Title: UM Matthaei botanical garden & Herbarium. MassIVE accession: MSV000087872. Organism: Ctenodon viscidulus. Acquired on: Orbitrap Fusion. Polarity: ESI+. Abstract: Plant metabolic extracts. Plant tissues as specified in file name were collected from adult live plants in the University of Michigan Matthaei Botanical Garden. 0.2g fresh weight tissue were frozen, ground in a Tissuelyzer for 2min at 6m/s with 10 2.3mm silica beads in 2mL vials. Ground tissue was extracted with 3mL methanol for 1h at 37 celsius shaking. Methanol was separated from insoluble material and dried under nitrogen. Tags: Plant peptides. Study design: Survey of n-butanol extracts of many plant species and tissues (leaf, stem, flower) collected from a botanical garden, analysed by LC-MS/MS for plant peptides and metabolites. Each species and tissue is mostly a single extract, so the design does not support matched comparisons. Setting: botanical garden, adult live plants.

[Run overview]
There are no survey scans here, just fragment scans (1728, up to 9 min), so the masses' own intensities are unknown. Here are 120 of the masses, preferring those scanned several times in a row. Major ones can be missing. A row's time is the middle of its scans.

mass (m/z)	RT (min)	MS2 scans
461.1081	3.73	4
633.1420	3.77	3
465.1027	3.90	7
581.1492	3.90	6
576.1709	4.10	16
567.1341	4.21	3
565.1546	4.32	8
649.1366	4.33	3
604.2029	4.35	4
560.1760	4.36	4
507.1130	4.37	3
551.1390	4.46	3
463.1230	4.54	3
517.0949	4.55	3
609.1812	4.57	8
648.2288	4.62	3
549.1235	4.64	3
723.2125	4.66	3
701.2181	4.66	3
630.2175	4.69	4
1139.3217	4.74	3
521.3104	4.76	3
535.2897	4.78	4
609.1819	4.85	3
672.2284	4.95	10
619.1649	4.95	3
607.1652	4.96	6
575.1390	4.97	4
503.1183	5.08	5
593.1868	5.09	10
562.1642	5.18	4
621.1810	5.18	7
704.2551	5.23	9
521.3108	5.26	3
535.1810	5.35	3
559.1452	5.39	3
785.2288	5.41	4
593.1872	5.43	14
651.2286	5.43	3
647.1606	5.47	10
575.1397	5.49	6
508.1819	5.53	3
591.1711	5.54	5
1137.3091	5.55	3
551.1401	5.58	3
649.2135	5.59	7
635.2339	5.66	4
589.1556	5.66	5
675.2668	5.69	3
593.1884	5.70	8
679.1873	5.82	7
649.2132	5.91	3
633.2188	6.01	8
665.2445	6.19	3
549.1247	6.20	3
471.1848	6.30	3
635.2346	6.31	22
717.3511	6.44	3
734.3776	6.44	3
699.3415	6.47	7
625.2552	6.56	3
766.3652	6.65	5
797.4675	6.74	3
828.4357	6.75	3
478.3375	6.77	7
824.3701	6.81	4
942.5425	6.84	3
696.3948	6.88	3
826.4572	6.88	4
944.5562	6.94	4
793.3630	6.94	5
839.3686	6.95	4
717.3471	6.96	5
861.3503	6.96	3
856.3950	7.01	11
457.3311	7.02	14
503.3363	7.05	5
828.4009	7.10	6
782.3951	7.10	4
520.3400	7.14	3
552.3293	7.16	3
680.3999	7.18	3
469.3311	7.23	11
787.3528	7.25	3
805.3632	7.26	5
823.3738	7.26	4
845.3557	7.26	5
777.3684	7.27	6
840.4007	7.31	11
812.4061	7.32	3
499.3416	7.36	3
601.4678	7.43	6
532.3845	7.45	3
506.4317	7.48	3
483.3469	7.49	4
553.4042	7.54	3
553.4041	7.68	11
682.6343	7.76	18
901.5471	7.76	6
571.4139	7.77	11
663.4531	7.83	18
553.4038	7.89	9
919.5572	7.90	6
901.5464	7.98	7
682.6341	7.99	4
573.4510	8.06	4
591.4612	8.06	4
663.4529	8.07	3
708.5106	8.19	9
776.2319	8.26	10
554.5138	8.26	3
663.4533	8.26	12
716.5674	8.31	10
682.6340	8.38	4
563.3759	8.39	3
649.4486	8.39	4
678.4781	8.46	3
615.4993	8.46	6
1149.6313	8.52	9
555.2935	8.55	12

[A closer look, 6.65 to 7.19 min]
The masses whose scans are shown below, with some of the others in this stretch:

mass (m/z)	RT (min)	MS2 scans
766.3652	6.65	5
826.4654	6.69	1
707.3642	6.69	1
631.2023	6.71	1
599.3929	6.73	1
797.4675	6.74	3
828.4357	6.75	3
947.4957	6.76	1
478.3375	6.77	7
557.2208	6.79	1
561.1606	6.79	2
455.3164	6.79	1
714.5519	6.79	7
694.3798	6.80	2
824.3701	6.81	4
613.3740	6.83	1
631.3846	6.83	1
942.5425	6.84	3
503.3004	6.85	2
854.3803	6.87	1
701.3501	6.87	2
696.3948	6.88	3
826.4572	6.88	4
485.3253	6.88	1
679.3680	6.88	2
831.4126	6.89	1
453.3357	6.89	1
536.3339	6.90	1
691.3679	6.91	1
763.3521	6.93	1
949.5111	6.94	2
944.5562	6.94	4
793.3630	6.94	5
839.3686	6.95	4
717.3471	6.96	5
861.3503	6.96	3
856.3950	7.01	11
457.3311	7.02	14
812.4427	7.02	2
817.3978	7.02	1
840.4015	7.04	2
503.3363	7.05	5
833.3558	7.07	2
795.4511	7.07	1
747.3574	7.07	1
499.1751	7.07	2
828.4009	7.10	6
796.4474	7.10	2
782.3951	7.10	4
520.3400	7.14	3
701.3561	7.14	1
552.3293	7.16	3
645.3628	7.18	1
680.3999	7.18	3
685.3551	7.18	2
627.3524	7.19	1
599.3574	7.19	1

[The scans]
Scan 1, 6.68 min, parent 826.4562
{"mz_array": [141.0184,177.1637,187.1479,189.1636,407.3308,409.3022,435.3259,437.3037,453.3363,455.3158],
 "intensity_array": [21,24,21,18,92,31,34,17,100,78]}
Ion formula C42H68NO15+; adduct and structure open.
Fragment ions: 455.3158 C29H43O4+ | 453.3363 C30H45O3+ | 437.3037 C29H41O3+ | 435.3259 C30H43O2+ | 407.3308 C29H43O+ | 189.1636 C14H21+ | 187.1479 C14H19+ | 177.1637 C13H21+ | 141.0184 C6H5O4+

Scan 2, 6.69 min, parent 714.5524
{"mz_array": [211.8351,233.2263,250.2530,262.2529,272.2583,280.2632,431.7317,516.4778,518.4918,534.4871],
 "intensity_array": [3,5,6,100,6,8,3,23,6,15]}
C40H76NO9+; most likely C40H75NO9 as [M+H]+. No structure assigned. Class: Sphingolipids.
Fragment ions: 534.4871 C34H64NO3+ | 518.4918 C34H64NO2+ | 516.4778 C34H62NO2+ | 280.2632 C18H34NO+ | 272.2583 C16H34NO2+ | 262.2529 C18H32N+ | 250.2530 C17H32N+ | 233.2263 C17H29+

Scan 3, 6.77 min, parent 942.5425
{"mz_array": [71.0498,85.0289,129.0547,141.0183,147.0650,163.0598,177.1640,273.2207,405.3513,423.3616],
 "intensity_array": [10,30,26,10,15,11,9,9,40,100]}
Tentatively CC1OC(OC2C(OC3C(OC4CCC5(C)C(CCC6(C)C5CC=C5C7CC(C)(C)CC(=O)C7(C)CCC56C)C4(C)C)OC(C(=O)O)C(O)C3O)OC(CO)C(O)C2O)C(O)C(O)C1O or a related isomer (C48H76O17, [M+NH4]+). Class: Organooxygen compounds.
Fragment ions: 423.3616 C30H47O+ | 405.3513 C30H45+ | 273.2207 C19H29O+ | 177.1640 C13H21+ | 163.0598 C6H11O5+ | 147.0650 C6H11O4+ | 141.0183 C6H5O4+ | 129.0547 C6H9O3+ | 85.0289 C4H5O2+ | 71.0498 C4H7O+
Ranked candidates for C48H76O17 [M+NH4]+: CC1OC(OC2C(OC3C(OC4CCC5(C)C(CCC6(C)C5CC=C5C7CC(C)(C)CC(=O)C7(C)CCC56C)C4(C)C)OC(C(=O)O)C(O)C3O)OC(CO)C(O)C2O)C(O)C(O)C1O 35% | something else 65%

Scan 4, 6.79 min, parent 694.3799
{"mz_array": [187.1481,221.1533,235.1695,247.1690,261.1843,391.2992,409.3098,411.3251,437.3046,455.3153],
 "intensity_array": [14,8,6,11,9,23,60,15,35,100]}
C36H56NO12+; most likely C36H52O12 as [M+NH4]+. No structure assigned.
Fragment ions: 455.3153 C29H43O4+ | 437.3046 C29H41O3+ | 411.3251 C28H43O2+ | 409.3098 C28H41O2+ | 391.2992 C28H39O+ | 261.1843 C17H25O2+ | 247.1690 C16H23O2+ | 235.1695 C15H23O2+ | 221.1533 C14H21O2+ | 187.1481 C14H19+

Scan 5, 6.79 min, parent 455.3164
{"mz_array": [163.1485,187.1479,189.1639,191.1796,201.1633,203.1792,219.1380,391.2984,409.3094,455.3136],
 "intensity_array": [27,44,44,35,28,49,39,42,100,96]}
Ion formula C29H43O4+; adduct and structure open. Class: Prenol lipids.
Fragment ions: 455.3136 C29H43O4+ (precursor) | 409.3094 C28H41O2+ | 391.2984 C28H39O+ | 219.1380 C14H19O2+ | 203.1792 C15H23+ | 201.1633 C15H21+ | 191.1796 C14H23+ | 189.1639 C14H21+ | 187.1479 C14H19+ | 163.1485 C12H19+

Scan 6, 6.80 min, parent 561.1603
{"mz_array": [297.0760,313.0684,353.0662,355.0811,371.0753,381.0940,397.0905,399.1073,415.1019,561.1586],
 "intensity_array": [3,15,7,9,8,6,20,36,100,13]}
C27H28O13, [M+H]+: CC1OC(c2c(O)cc3oc(-c4ccc(O)cc4)cc(=O)c3c2O)C(OC2OC(C)C(O)C(O)C2O)C(O)C1=O or an isomer (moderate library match).
Fragment ions: 561.1586 C27H29O13+ (precursor) | 415.1019 C21H19O9+ | 397.0905 C21H17O8+ | 371.0753 C19H15O8+ | 353.0662 C19H13O7+

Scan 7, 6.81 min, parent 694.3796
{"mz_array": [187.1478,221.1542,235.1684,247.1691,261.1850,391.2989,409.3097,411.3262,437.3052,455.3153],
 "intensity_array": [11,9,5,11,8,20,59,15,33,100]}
C36H56NO12+; most likely C36H52O12 as [M+NH4]+. No structure assigned.
Fragment ions: 455.3153 C29H43O4+ | 437.3052 C29H41O3+ | 411.3262 C28H43O2+ | 409.3097 C28H41O2+ | 391.2989 C28H39O+ | 261.1850 C17H25O2+ | 247.1691 C16H23O2+ | 235.1684 C15H23O2+ | 221.1542 C14H21O2+ | 187.1478 C14H19+

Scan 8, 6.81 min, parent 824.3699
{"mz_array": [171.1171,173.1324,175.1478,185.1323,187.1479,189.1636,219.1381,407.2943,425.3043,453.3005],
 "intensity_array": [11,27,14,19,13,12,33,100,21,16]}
Small ions: 173.1324 C13H17+, 171.1171 C13H15+.

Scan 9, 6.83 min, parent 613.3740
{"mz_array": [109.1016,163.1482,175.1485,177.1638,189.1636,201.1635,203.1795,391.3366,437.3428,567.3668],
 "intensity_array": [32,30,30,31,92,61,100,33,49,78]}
Tentatively CC1(C)CCC2(C(=O)O)CCC3(C)C(=CCC4C5(C)CCC(OC6OC(C(=O)O)C(O)C(O)C6O)C(C)(CO)C5CCC43C)C2C1 or a related isomer (C36H56O10, [M+H-2H2O]+). Class: Prenol lipids.
Fragment ions: 567.3668 C35H51O6+ | 437.3428 C30H45O2+ | 391.3366 C29H43+ | 203.1795 C15H23+ | 201.1635 C15H21+ | 189.1636 C14H21+ | 177.1638 C13H21+ | 175.1485 C13H19+ | 163.1482 C12H19+ | 109.1016 C8H13+

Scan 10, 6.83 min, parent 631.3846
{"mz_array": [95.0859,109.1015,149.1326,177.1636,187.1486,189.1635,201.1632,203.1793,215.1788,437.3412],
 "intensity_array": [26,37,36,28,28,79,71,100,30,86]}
Appears at about the same time as scan 9, and together they fit one molecule, C36H56O10, as [M+H-2H2O]+ there and [M+H-H2O]+ here. Tentatively CC1(C)CCC2(C(=O)O)CCC3(C)C(=CCC4C5(C)CCC(OC6OC(C(=O)O)C(O)C(O)C6O)C(C)(CO)C5CCC43C)C2C1 or a related isomer (C36H56O10, [M+H-H2O]+).
Fragment ions: 437.3412 C30H45O2+ | 215.1788 C16H23+ | 203.1793 C15H23+ | 201.1632 C15H21+ | 189.1635 C14H21+ | 187.1486 C14H19+ | 177.1636 C13H21+ | 149.1326 C11H17+ | 109.1015 C8H13+ | 95.0859 C7H11+
Ranked candidates for C36H56O10 [M+H-H2O]+: CC1(C)CCC2(C(=O)O)CCC3(C)C(=CCC4C5(C)CCC(OC6OC(C(=O)O)C(O)C(O)C6O)C(C)(CO)C5CCC43C)C2C1 14% | something else 86%

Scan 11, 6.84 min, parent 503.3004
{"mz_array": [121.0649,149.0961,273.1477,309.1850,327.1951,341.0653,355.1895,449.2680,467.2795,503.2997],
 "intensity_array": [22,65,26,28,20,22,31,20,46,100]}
Ion formula C29H43O7+; adduct and structure open.
Fragment ions: 503.2997 C29H43O7+ (precursor) | 467.2795 C29H39O5+ | 449.2680 C29H37O4+ | 355.1895 C22H27O4+ | 327.1951 C21H27O3+ | 309.1850 C21H25O2+ | 273.1477 C17H21O3+ | 149.0961 C10H13O+ | 121.0649 C8H9O+

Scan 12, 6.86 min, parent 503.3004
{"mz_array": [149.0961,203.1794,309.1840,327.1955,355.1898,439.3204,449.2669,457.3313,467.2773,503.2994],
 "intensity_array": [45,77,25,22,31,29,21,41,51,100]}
Ion formula C29H43O7+; adduct and structure open.
Fragment ions: 503.2994 C29H43O7+ (precursor) | 467.2773 C29H39O5+ | 449.2669 C29H37O4+ | 355.1898 C22H27O4+ | 327.1955 C21H27O3+ | 309.1840 C21H25O2+ | 203.1794 C15H23+ | 149.0961 C10H13O+

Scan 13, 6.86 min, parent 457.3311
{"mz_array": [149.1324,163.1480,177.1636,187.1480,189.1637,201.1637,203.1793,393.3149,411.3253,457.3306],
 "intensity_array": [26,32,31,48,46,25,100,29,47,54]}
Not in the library, but it fragments like Maslinic acid (CC1(C)CCC2(C(=O)O)CCC3(C)C(=CCC4C5(C)CC(O)C(O)C(C)(C)C5CCC43C)C2C1) offset by -16.0313 = -CH4. So [M+H]+ of C29H44O4. The formula is firmer than the structure.
Fragment ions: 457.3306 C29H45O4+ (precursor) | 411.3253 C28H43O2+ | 393.3149 C28H41O+ | 203.1793 C15H23+ | 201.1637 C15H21+ | 189.1637 C14H21+ | 187.1480 C14H19+ | 177.1636 C13H21+ | 163.1480 C12H19+ | 149.1324 C11H17+

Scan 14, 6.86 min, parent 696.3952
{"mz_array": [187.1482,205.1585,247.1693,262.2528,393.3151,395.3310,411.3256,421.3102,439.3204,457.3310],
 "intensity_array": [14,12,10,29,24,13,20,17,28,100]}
Ion formula C36H58NO12+; adduct and structure open.
Fragment ions: 457.3310 C29H45O4+ | 439.3204 C29H43O3+ | 421.3102 C29H41O2+ | 411.3256 C28H43O2+ | 395.3310 C28H43O+ | 393.3151 C28H41O+ | 262.2528 C18H32N+ | 247.1693 C16H23O2+ | 205.1585 C14H21O+ | 187.1482 C14H19+

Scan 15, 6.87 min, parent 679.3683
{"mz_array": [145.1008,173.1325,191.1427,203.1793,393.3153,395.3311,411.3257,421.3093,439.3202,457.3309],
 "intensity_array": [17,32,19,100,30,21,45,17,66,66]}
C36H55O12+; most likely C36H54O12 as [M+H]+. No structure assigned.
Fragment ions: 457.3309 C29H45O4+ | 439.3202 C29H43O3+ | 421.3093 C29H41O2+ | 411.3257 C28H43O2+ | 395.3311 C28H43O+ | 393.3153 C28H41O+ | 203.1793 C15H23+ | 191.1427 C13H19O+ | 173.1325 C13H17+ | 145.1008 C11H13+

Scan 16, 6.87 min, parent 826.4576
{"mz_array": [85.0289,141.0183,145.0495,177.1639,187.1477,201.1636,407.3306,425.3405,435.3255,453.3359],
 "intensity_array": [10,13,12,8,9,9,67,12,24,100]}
C42H68NO15+; most likely C42H64O15 as [M+NH4]+. No structure assigned. Class: Prenol lipids.
Fragment ions: 453.3359 C30H45O3+ | 435.3255 C30H43O2+ | 425.3405 C29H45O2+ | 407.3306 C29H43O+ | 201.1636 C15H21+ | 187.1477 C14H19+ | 177.1639 C13H21+ | 145.0495 C6H9O4+ | 141.0183 C6H5O4+ | 85.0289 C4H5O2+

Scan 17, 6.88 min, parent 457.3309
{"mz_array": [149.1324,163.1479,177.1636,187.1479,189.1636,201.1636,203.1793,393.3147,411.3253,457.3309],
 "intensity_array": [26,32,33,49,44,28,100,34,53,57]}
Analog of Maslinic acid (CC1(C)CCC2(C(=O)O)CCC3(C)C(=CCC4C5(C)CC(O)C(O)C(C)(C)C5CCC43C)C2C1); mass difference -16.0313, -CH4. Likely C29H44O4, observed as [M+H]+. The link is tentative.
Fragment ions: 457.3309 C29H45O4+ (precursor) | 411.3253 C28H43O2+ | 393.3147 C28H41O+ | 203.1793 C15H23+ | 201.1636 C15H21+ | 189.1636 C14H21+ | 187.1479 C14H19+ | 177.1636 C13H21+ | 163.1479 C12H19+ | 149.1324 C11H17+

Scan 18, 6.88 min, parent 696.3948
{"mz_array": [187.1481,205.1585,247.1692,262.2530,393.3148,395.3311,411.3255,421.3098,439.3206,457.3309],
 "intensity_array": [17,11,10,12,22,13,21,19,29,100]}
Elutes with scan 15, and together they fit one molecule, C36H54O12, as [M+H]+ there and [M+NH4]+ here. [M+NH4]+ of C36H54O12; probably Medicagenic acid 3-O-b-glucuronide, CC1(C)CCC2(C(=O)O)CCC3(C)C(=CCC4C5(C)CC(O)C(OC6OC(C(=O)O)C(O)C(O)C6O)C(C)(C(=O)O)C5CCC43C)C2C1 or a near isomer.
Fragment ions: 457.3309 C29H45O4+ | 439.3206 C29H43O3+ | 421.3098 C29H41O2+ | 411.3255 C28H43O2+ | 395.3311 C28H43O+ | 393.3148 C28H41O+ | 262.2530 C18H32N+ | 247.1692 C16H23O2+ | 205.1585 C14H21O+ | 187.1481 C14H19+
Ranked candidates for C36H54O12 [M+NH4]+: Medicagenic acid 3-O-b-glucuronide, CC1(C)CCC2(C(=O)O)CCC3(C)C(=CCC4C5(C)CC(O)C(OC6OC(C(=O)O)C(O)C(O)C6O)C(C)(C(=O)O)C5CCC43C)C2C1 10% | something else 90%

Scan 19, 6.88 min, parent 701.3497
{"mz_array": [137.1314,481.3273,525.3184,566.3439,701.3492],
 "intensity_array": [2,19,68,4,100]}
Elutes with scan 18, and together they fit one molecule, C36H54O12, as [M+NH4]+ there and [M+Na]+ here. That would make the ion C36H54NaO12+.
Fragment ions: 701.3492 C36H54NaO12+ (precursor) | 525.3184 C30H46NaO6+ | 481.3273 C29H46NaO4+

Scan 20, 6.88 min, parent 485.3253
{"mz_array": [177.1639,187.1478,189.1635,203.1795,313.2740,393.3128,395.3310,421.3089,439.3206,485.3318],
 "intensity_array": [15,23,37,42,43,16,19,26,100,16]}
C30H45O5+; most likely C30H44O5 as [M+H]+. No structure assigned.
Fragment ions: 485.3318 C30H45O5+ (precursor) | 439.3206 C29H43O3+ | 421.3089 C29H41O2+ | 395.3310 C28H43O+ | 313.2740 C19H37O3+ | 203.1795 C15H23+ | 189.1635 C14H21+ | 187.1478 C14H19+ | 177.1639 C13H21+
Ranked candidates for C30H44O5 [M+H]+: C=C(C)C1CCC2(C(=O)O)CCC3(C(=O)O)C(CCC4C5(C)CCC(=O)C(C)(C)C5CCC43C)C12 20% | CC1CCC2(C(=O)O)CCC3(C)C(=CCC4C5(C)CCC(O)C(C)(C(=O)O)C5=CCC43C)C2C1C 4% | something else 76%

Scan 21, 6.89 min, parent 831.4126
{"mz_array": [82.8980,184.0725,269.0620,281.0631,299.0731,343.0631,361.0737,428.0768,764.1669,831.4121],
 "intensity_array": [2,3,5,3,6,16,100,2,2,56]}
Comes out with scan 16, and the two masses fit one molecule, C42H64O15, as [M+NH4]+ there and [M+Na]+ here. The ion is then C42H64NaO15+.
Fragment ions: 831.4121 C42H64NaO15+ (precursor) | 361.0737 C12H18NaO11+ | 343.0631 C12H16NaO10+ | 299.0731 C11H16NaO8+

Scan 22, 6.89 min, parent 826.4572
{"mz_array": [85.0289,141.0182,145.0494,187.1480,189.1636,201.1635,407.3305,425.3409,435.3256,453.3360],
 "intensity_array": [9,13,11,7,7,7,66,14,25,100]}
C42H68NO15+; most likely C42H64O15 as [M+NH4]+. No structure assigned. Class: Prenol lipids.
Fragment ions: 453.3360 C30H45O3+ | 435.3256 C30H43O2+ | 425.3409 C29H45O2+ | 407.3305 C29H43O+ | 201.1635 C15H21+ | 189.1636 C14H21+ | 187.1480 C14H19+ | 145.0494 C6H9O4+ | 141.0182 C6H5O4+ | 85.0289 C4H5O2+

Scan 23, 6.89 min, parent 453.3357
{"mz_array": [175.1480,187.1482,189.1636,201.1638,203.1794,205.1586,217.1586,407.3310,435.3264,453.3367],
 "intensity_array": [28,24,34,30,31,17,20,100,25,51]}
Ion formula C30H45O3+; adduct and structure open. Class: Prenol lipids.
Fragment ions: 453.3367 C30H45O3+ (precursor) | 435.3264 C30H43O2+ | 407.3310 C29H43O+ | 217.1586 C15H21O+ | 205.1586 C14H21O+ | 203.1794 C15H23+ | 201.1638 C15H21+ | 189.1636 C14H21+ | 187.1482 C14H19+ | 175.1480 C13H19+

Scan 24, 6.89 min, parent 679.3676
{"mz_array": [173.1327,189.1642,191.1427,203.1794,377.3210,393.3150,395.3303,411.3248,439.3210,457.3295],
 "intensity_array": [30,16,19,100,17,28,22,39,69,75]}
Appears at about the same time as scan 18, and the two masses fit one molecule, C36H54O12, as [M+NH4]+ there and [M+H]+ here. The ion is then C36H55O12+.
Fragment ions: 457.3295 C29H45O4+ | 439.3210 C29H43O3+ | 411.3248 C28H43O2+ | 395.3303 C28H43O+ | 393.3150 C28H41O+ | 377.3210 C28H41+ | 203.1794 C15H23+ | 191.1427 C13H19O+ | 189.1642 C14H21+ | 173.1327 C13H17+

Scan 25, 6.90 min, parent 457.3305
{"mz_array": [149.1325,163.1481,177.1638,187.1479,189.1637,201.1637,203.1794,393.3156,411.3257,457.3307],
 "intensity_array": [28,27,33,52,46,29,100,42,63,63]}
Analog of Maslinic acid (CC1(C)CCC2(C(=O)O)CCC3(C)C(=CCC4C5(C)CC(O)C(O)C(C)(C)C5CCC43C)C2C1); mass difference -16.0313, -CH4. Ion C29H45O4+, neutral C29H44O4. Treat the relationship as a lead only.
Fragment ions: 457.3307 C29H45O4+ (precursor) | 411.3257 C28H43O2+ | 393.3156 C28H41O+ | 203.1794 C15H23+ | 201.1637 C15H21+ | 189.1637 C14H21+ | 187.1479 C14H19+ | 177.1638 C13H21+ | 163.1481 C12H19+ | 149.1325 C11H17+

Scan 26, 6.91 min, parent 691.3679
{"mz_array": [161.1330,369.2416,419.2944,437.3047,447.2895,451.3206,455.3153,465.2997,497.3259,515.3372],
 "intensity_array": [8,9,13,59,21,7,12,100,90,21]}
C37H55O12+; most likely C37H54O12 as [M+H]+. No structure assigned.
Fragment ions: 515.3372 C31H47O6+ | 497.3259 C31H45O5+ | 465.2997 C30H41O4+ | 455.3153 C29H43O4+ | 451.3206 C30H43O3+ | 447.2895 C30H39O3+ | 437.3047 C29H41O3+ | 419.2944 C29H39O2+ | 369.2416 C24H33O3+ | 161.1330 C12H17+

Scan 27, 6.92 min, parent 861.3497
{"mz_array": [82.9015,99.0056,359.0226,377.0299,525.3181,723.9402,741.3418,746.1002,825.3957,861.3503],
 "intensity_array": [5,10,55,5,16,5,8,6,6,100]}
C41H58NaO18+; most likely C41H58O18 as [M+Na]+. No structure assigned. This ion alone may not settle the call.
Fragment ions: 861.3503 C41H58NaO18+ (precursor) | 525.3181 C30H46NaO6+ | 359.0226 C11H12NaO12+ | 99.0056 C2H4NaO3+

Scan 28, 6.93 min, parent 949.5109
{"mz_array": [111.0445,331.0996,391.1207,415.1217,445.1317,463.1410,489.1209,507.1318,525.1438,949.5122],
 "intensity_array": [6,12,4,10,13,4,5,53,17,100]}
[M+Na]+ of C48H78O17; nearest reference O(C1OC(CO)C(O)C(O)C1OC1OC(C)C(O)C(O)C1O)C1C(OC2CCC3(C)C(CCC4(C)C3CC=C3C5CC(C)(C)CC(O)C5(C)CCC34C)C2(C)C)OC(C(=O)O)C(O)C1O, or a close isomer.
Fragment ions: 949.5122 C48H78NaO17+ (precursor) | 507.1318 C18H28NaO15+ | 445.1317 C17H26NaO12+ | 391.1207 C14H24NaO11+ | 331.0996 C12H20NaO9+

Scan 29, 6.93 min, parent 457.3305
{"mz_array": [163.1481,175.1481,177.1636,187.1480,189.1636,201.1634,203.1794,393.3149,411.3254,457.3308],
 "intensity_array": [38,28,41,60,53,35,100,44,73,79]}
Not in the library, but it fragments like Maslinic acid (CC1(C)CCC2(C(=O)O)CCC3(C)C(=CCC4C5(C)CC(O)C(O)C(C)(C)C5CCC43C)C2C1) offset by -16.0313 = -CH4. That gives C29H44O4 ([M+H]+). The link is tentative.
Fragment ions: 457.3308 C29H45O4+ (precursor) | 411.3254 C28H43O2+ | 393.3149 C28H41O+ | 203.1794 C15H23+ | 201.1634 C15H21+ | 189.1636 C14H21+ | 187.1480 C14H19+ | 177.1636 C13H21+ | 175.1481 C13H19+ | 163.1481 C12H19+

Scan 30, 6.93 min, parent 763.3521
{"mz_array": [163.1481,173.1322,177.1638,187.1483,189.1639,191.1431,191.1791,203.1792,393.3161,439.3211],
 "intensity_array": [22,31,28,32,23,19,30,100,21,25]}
Small ions: 173.1322 C13H17+, 163.1481 C12H19+.

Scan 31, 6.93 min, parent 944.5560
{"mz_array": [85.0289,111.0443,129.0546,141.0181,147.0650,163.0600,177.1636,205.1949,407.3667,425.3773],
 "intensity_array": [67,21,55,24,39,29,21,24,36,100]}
Elutes with scan 28, and together they fit one molecule, C48H78O17, as [M+Na]+ there and [M+NH4]+ here. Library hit: CC1OC(OC2C(OC3C(OC4CCC5(C)C(CCC6(C)C5CC=C5C7CC(C)(C)CC(O)C7(C)CCC56C)C4(C)C)OC(C(=O)O)C(O)C3O)OC(CO)C(O)C2O)C(O)C(O)C1O; C48H78O17; [M+NH4]+. No standard was run, so an isomer is possible.
Fragment ions: 425.3773 C30H49O+ | 407.3667 C30H47+ | 205.1949 C15H25+ | 177.1636 C13H21+ | 163.0600 C6H11O5+ | 147.0650 C6H11O4+ | 141.0181 C6H5O4+ | 129.0546 C6H9O3+ | 111.0443 C6H7O2+ | 85.0289 C4H5O2+

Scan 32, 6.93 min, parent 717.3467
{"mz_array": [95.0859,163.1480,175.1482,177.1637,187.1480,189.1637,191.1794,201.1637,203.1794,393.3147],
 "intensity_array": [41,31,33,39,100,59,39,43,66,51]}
Ion formula probably C36H54NaO13+. This ion alone may not settle the call.
Fragment ions: 203.1794 C15H23+ | 201.1637 C15H21+ | 191.1794 C14H23+ | 189.1637 C14H21+ | 187.1480 C14H19+ | 177.1637 C13H21+ | 175.1482 C13H19+ | 163.1480 C12H19+ | 95.0859 C7H11+

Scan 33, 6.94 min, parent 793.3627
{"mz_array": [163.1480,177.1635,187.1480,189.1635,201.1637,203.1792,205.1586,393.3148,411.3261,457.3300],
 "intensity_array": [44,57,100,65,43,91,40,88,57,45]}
Small ions: 163.1480 C12H19+.

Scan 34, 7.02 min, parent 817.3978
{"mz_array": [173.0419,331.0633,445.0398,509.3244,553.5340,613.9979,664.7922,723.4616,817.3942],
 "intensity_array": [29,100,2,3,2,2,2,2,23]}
Ion formula probably C41H62NaO15+.
Fragment ions: 817.3942 C41H62NaO15+ (precursor) | 331.0633 C11H16NaO10+ | 173.0419 C5H10NaO5+

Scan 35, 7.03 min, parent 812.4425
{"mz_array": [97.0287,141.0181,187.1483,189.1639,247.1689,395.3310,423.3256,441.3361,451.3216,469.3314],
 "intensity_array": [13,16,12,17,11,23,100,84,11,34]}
C41H66NO15+; most likely C41H62O15 as [M+NH4]+. No structure assigned.
Fragment ions: 469.3314 C30H45O4+ | 451.3216 C30H43O3+ | 441.3361 C29H45O3+ | 423.3256 C29H43O2+ | 395.3310 C28H43O+ | 247.1689 C16H23O2+ | 189.1639 C14H21+ | 187.1483 C14H19+ | 141.0181 C6H5O4+ | 97.0287 C5H5O2+

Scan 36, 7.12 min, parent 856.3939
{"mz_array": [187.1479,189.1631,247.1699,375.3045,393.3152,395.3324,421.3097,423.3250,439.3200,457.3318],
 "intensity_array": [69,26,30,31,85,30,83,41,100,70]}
Elutes with scan 27, and together they fit one molecule, C41H58O18, as [M+Na]+ there and [M+NH4]+ here. Tentatively C=C1CCC2(C(=O)O)CCC3(C)C(=CCC4C5(C)CC(O)C(OC6OC(C(=O)O)C(O)C(OC7OC(C(=O)O)C(O)C(O)C7O)C6O)C(C)(C(=O)O)C5CCC43C)C2C1 or a related isomer (C41H58O18, [M+NH4]+).
Fragment ions: 457.3318 C29H45O4+ | 439.3200 C29H43O3+ | 423.3250 C29H43O2+ | 421.3097 C29H41O2+ | 395.3324 C28H43O+ | 393.3152 C28H41O+ | 375.3045 C28H39+ | 247.1699 C16H23O2+ | 189.1631 C14H21+ | 187.1479 C14H19+
Ranked candidates for C41H58O18 [M+NH4]+: C=C1CCC2(C(=O)O)CCC3(C)C(=CCC4C5(C)CC(O)C(OC6OC(C(=O)O)C(O)C(OC7OC(C(=O)O)C(O)C(O)C7O)C6O)C(C)(C(=O)O)C5CCC43C)C2C1 8% | CC1(C)CCC2(C(=O)O)CCC3(C)C(=CCC4C5(C)CC(O)C(OC6OC(C(=O)O)C7OC(O)(C(=O)O)C(OCC(=O)O)OC7C6O)C(C)(C(=O)O)C5CCC43C)C2C1 (in silico) 4% | something else 88%

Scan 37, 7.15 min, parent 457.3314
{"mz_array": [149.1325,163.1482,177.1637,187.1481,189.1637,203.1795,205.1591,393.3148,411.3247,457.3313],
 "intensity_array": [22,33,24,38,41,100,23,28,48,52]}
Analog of Maslinic acid (CC1(C)CCC2(C(=O)O)CCC3(C)C(=CCC4C5(C)CC(O)C(O)C(C)(C)C5CCC43C)C2C1); mass difference -16.0313, -CH4. Ion C29H45O4+, neutral C29H44O4. The formula is firmer than the structure.
Fragment ions: 457.3313 C29H45O4+ (precursor) | 411.3247 C28H43O2+ | 393.3148 C28H41O+ | 205.1591 C14H21O+ | 203.1795 C15H23+ | 189.1637 C14H21+ | 187.1481 C14H19+ | 177.1637 C13H21+ | 163.1482 C12H19+ | 149.1325 C11H17+

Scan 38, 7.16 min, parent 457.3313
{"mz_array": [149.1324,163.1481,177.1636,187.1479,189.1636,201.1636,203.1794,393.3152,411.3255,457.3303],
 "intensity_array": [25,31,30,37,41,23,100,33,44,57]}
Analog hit: Maslinic acid | CC1(C)CCC2(C(=O)O)CCC3(C)C(=CCC4C5(C)CC(O)C(O)C(C)(C)C5CCC43C)C2C1 | [M+H]+ | delta -16.0313 | -CH4. So [M+H]+ of C29H44O4. The scaffold is a hypothesis.
Fragment ions: 457.3303 C29H45O4+ (precursor) | 411.3255 C28H43O2+ | 393.3152 C28H41O+ | 203.1794 C15H23+ | 201.1636 C15H21+ | 189.1636 C14H21+ | 187.1479 C14H19+ | 177.1636 C13H21+ | 163.1481 C12H19+ | 149.1324 C11H17+

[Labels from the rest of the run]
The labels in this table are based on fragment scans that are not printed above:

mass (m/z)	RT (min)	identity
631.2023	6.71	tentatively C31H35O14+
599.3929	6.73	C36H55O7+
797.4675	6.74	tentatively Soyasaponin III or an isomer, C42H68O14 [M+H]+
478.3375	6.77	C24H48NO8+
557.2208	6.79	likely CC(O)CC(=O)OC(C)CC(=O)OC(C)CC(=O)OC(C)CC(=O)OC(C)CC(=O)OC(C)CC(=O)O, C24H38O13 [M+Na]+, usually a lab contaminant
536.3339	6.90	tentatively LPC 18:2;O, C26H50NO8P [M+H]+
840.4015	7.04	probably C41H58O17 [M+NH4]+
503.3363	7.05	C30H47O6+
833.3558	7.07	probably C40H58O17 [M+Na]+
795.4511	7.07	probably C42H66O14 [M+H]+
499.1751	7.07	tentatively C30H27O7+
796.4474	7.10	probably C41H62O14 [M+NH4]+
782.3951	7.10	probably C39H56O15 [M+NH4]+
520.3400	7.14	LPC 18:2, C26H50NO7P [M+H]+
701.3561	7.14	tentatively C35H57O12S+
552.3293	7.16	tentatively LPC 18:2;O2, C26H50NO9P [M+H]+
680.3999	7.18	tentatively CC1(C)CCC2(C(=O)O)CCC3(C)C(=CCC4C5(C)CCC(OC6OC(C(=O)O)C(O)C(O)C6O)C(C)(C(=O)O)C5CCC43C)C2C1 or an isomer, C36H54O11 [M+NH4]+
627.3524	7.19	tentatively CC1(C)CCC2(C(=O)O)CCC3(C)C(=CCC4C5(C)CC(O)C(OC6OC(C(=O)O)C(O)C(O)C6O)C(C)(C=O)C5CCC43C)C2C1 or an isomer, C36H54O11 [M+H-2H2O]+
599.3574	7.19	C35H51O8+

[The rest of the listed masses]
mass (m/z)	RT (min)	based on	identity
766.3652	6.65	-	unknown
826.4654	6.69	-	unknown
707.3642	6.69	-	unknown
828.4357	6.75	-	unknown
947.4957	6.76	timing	probably [M+Na]+ of the molecule that gives 942.5425 (C48H76O17)
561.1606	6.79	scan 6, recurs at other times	tentatively CC1OC(c2c(O)cc3oc(-c4ccc(O)cc4)cc(=O)c3c2O)C(OC2OC(C)C(O)C(O)C2O)C(O)C1=O or an isomer, C27H28O13 [M+H]+ (perhaps background, or a peak's tail)
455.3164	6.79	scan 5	C29H43O4+
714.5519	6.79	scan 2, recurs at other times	probably C40H75NO9 [M+H]+ (perhaps background, or a peak's tail)
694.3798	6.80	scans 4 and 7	probably C36H52O12 [M+NH4]+
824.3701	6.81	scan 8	unknown
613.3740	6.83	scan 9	tentatively CC1(C)CCC2(C(=O)O)CCC3(C)C(=CCC4C5(C)CCC(OC6OC(C(=O)O)C(O)C(O)C6O)C(C)(CO)C5CCC43C)C2C1 or an isomer, C36H56O10 [M+H-2H2O]+
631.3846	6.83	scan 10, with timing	probably [M+H-H2O]+ of the molecule that gives 613.3740 (C36H56O10)
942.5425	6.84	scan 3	tentatively CC1OC(OC2C(OC3C(OC4CCC5(C)C(CCC6(C)C5CC=C5C7CC(C)(C)CC(=O)C7(C)CCC56C)C4(C)C)OC(C(=O)O)C(O)C3O)OC(CO)C(O)C2O)C(O)C(O)C1O or an isomer, C48H76O17 [M+NH4]+
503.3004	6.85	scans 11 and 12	C29H43O7+
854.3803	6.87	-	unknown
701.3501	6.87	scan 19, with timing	probably [M+Na]+ of the molecule that gives 696.3948 (likely Medicagenic acid 3-O-b-glucuronide or an isomer)
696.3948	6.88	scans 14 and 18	likely Medicagenic acid 3-O-b-glucuronide or an isomer, C36H54O12 [M+NH4]+
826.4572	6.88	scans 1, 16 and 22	probably C42H64O15 [M+NH4]+
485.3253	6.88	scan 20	probably C30H44O5 [M+H]+
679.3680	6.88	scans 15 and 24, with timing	probably [M+H]+ of the molecule that gives 696.3948 (likely Medicagenic acid 3-O-b-glucuronide or an isomer)
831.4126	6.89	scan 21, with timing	probably [M+Na]+ of the molecule that gives 826.4572 (C42H64O15)
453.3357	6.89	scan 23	C30H45O3+
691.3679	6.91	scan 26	probably C37H54O12 [M+H]+
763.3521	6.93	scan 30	unknown
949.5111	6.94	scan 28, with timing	probably [M+Na]+ of the molecule that gives 944.5562 (C48H78O17)
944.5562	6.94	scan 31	putatively CC1OC(OC2C(OC3C(OC4CCC5(C)C(CCC6(C)C5CC=C5C7CC(C)(C)CC(O)C7(C)CCC56C)C4(C)C)OC(C(=O)O)C(O)C3O)OC(CO)C(O)C2O)C(O)C(O)C1O or an isomer, C48H78O17 [M+NH4]+
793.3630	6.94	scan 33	unknown
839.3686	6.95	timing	probably [M+H]+ of the molecule that gives 856.3950 (C41H58O18)
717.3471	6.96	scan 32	tentatively C36H54NaO13+
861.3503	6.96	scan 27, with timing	probably [M+Na]+ of the molecule that gives 856.3950 (C41H58O18)
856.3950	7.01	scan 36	tentatively C=C1CCC2(C(=O)O)CCC3(C)C(=CCC4C5(C)CC(O)C(OC6OC(C(=O)O)C(O)C(OC7OC(C(=O)O)C(O)C(O)C7O)C6O)C(C)(C(=O)O)C5CCC43C)C2C1 or an isomer, C41H58O18 [M+NH4]+
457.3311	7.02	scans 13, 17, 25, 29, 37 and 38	probably C29H44O4 [M+H]+
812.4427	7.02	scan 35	probably C41H62O15 [M+NH4]+
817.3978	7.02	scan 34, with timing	probably [M+Na]+ of the molecule that gives 812.4427 (C41H62O15)
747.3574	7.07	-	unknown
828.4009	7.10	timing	probably [M+NH4]+ of the molecule that gives 833.3558 (C40H58O17)
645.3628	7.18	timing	probably [M+H-H2O]+ of the molecule that gives 680.3999 (C36H54O11)
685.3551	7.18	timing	probably [M+Na]+ of the molecule that gives 680.3999 (C36H54O11)

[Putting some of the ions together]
- At 6.83 min, 2 masses probably come from one molecule, tentatively CC1(C)CCC2(C(=O)O)CCC3(C)C(=CCC4C5(C)CCC(OC6OC(C(=O)O)C(O)C(O)C6O)C(C)(CO)C5CCC43C)C2C1 or an isomer (C36H56O10): 613.3740 [M+H-2H2O]+ and 631.3846 [M+H-H2O]+.
- At 6.84 min, 2 masses probably come from one molecule, tentatively CC1OC(OC2C(OC3C(OC4CCC5(C)C(CCC6(C)C5CC=C5C7CC(C)(C)CC(=O)C7(C)CCC56C)C4(C)C)OC(C(=O)O)C(O)C3O)OC(CO)C(O)C2O)C(O)C(O)C1O or an isomer (C48H76O17): 942.5425 [M+NH4]+ and 947.4957 [M+Na]+.
- At 6.88 min, 3 masses probably come from one molecule, likely Medicagenic acid 3-O-b-glucuronide or an isomer (C36H54O12): 696.3948 [M+NH4]+, 679.3680 [M+H]+ and 701.3501 [M+Na]+.
- At 6.88 min, 2 masses probably come from one molecule, C42H64O15: 826.4572 [M+NH4]+ and 831.4126 [M+Na]+.
- At 6.94 min, 2 masses probably come from one molecule, putatively CC1OC(OC2C(OC3C(OC4CCC5(C)C(CCC6(C)C5CC=C5C7CC(C)(C)CC(O)C7(C)CCC56C)C4(C)C)OC(C(=O)O)C(O)C3O)OC(CO)C(O)C2O)C(O)C(O)C1O or an isomer (C48H78O17): 944.5562 [M+NH4]+ and 949.5111 [M+Na]+.
- At 7.01 min, 3 masses probably come from one molecule, tentatively C=C1CCC2(C(=O)O)CCC3(C)C(=CCC4C5(C)CC(O)C(OC6OC(C(=O)O)C(O)C(OC7OC(C(=O)O)C(O)C(O)C7O)C6O)C(C)(C(=O)O)C5CCC43C)C2C1 or an isomer (C41H58O18): 856.3950 [M+NH4]+, 839.3686 [M+H]+ and 861.3503 [M+Na]+.
- At 7.02 min, 2 masses probably come from one molecule, C41H62O15: 812.4427 [M+NH4]+ and 817.3978 [M+Na]+.
- At 7.07 min, 2 masses probably come from one molecule, C40H58O17: 833.3558 [M+Na]+ and 828.4009 [M+NH4]+.
- At 7.18 min, 3 masses probably come from one molecule, tentatively CC1(C)CCC2(C(=O)O)CCC3(C)C(=CCC4C5(C)CCC(OC6OC(C(=O)O)C(O)C(O)C6O)C(C)(C(=O)O)C5CCC43C)C2C1 or an isomer (C36H54O11): 680.3999 [M+NH4]+, 685.3551 [M+Na]+ and 645.3628 [M+H-H2O]+.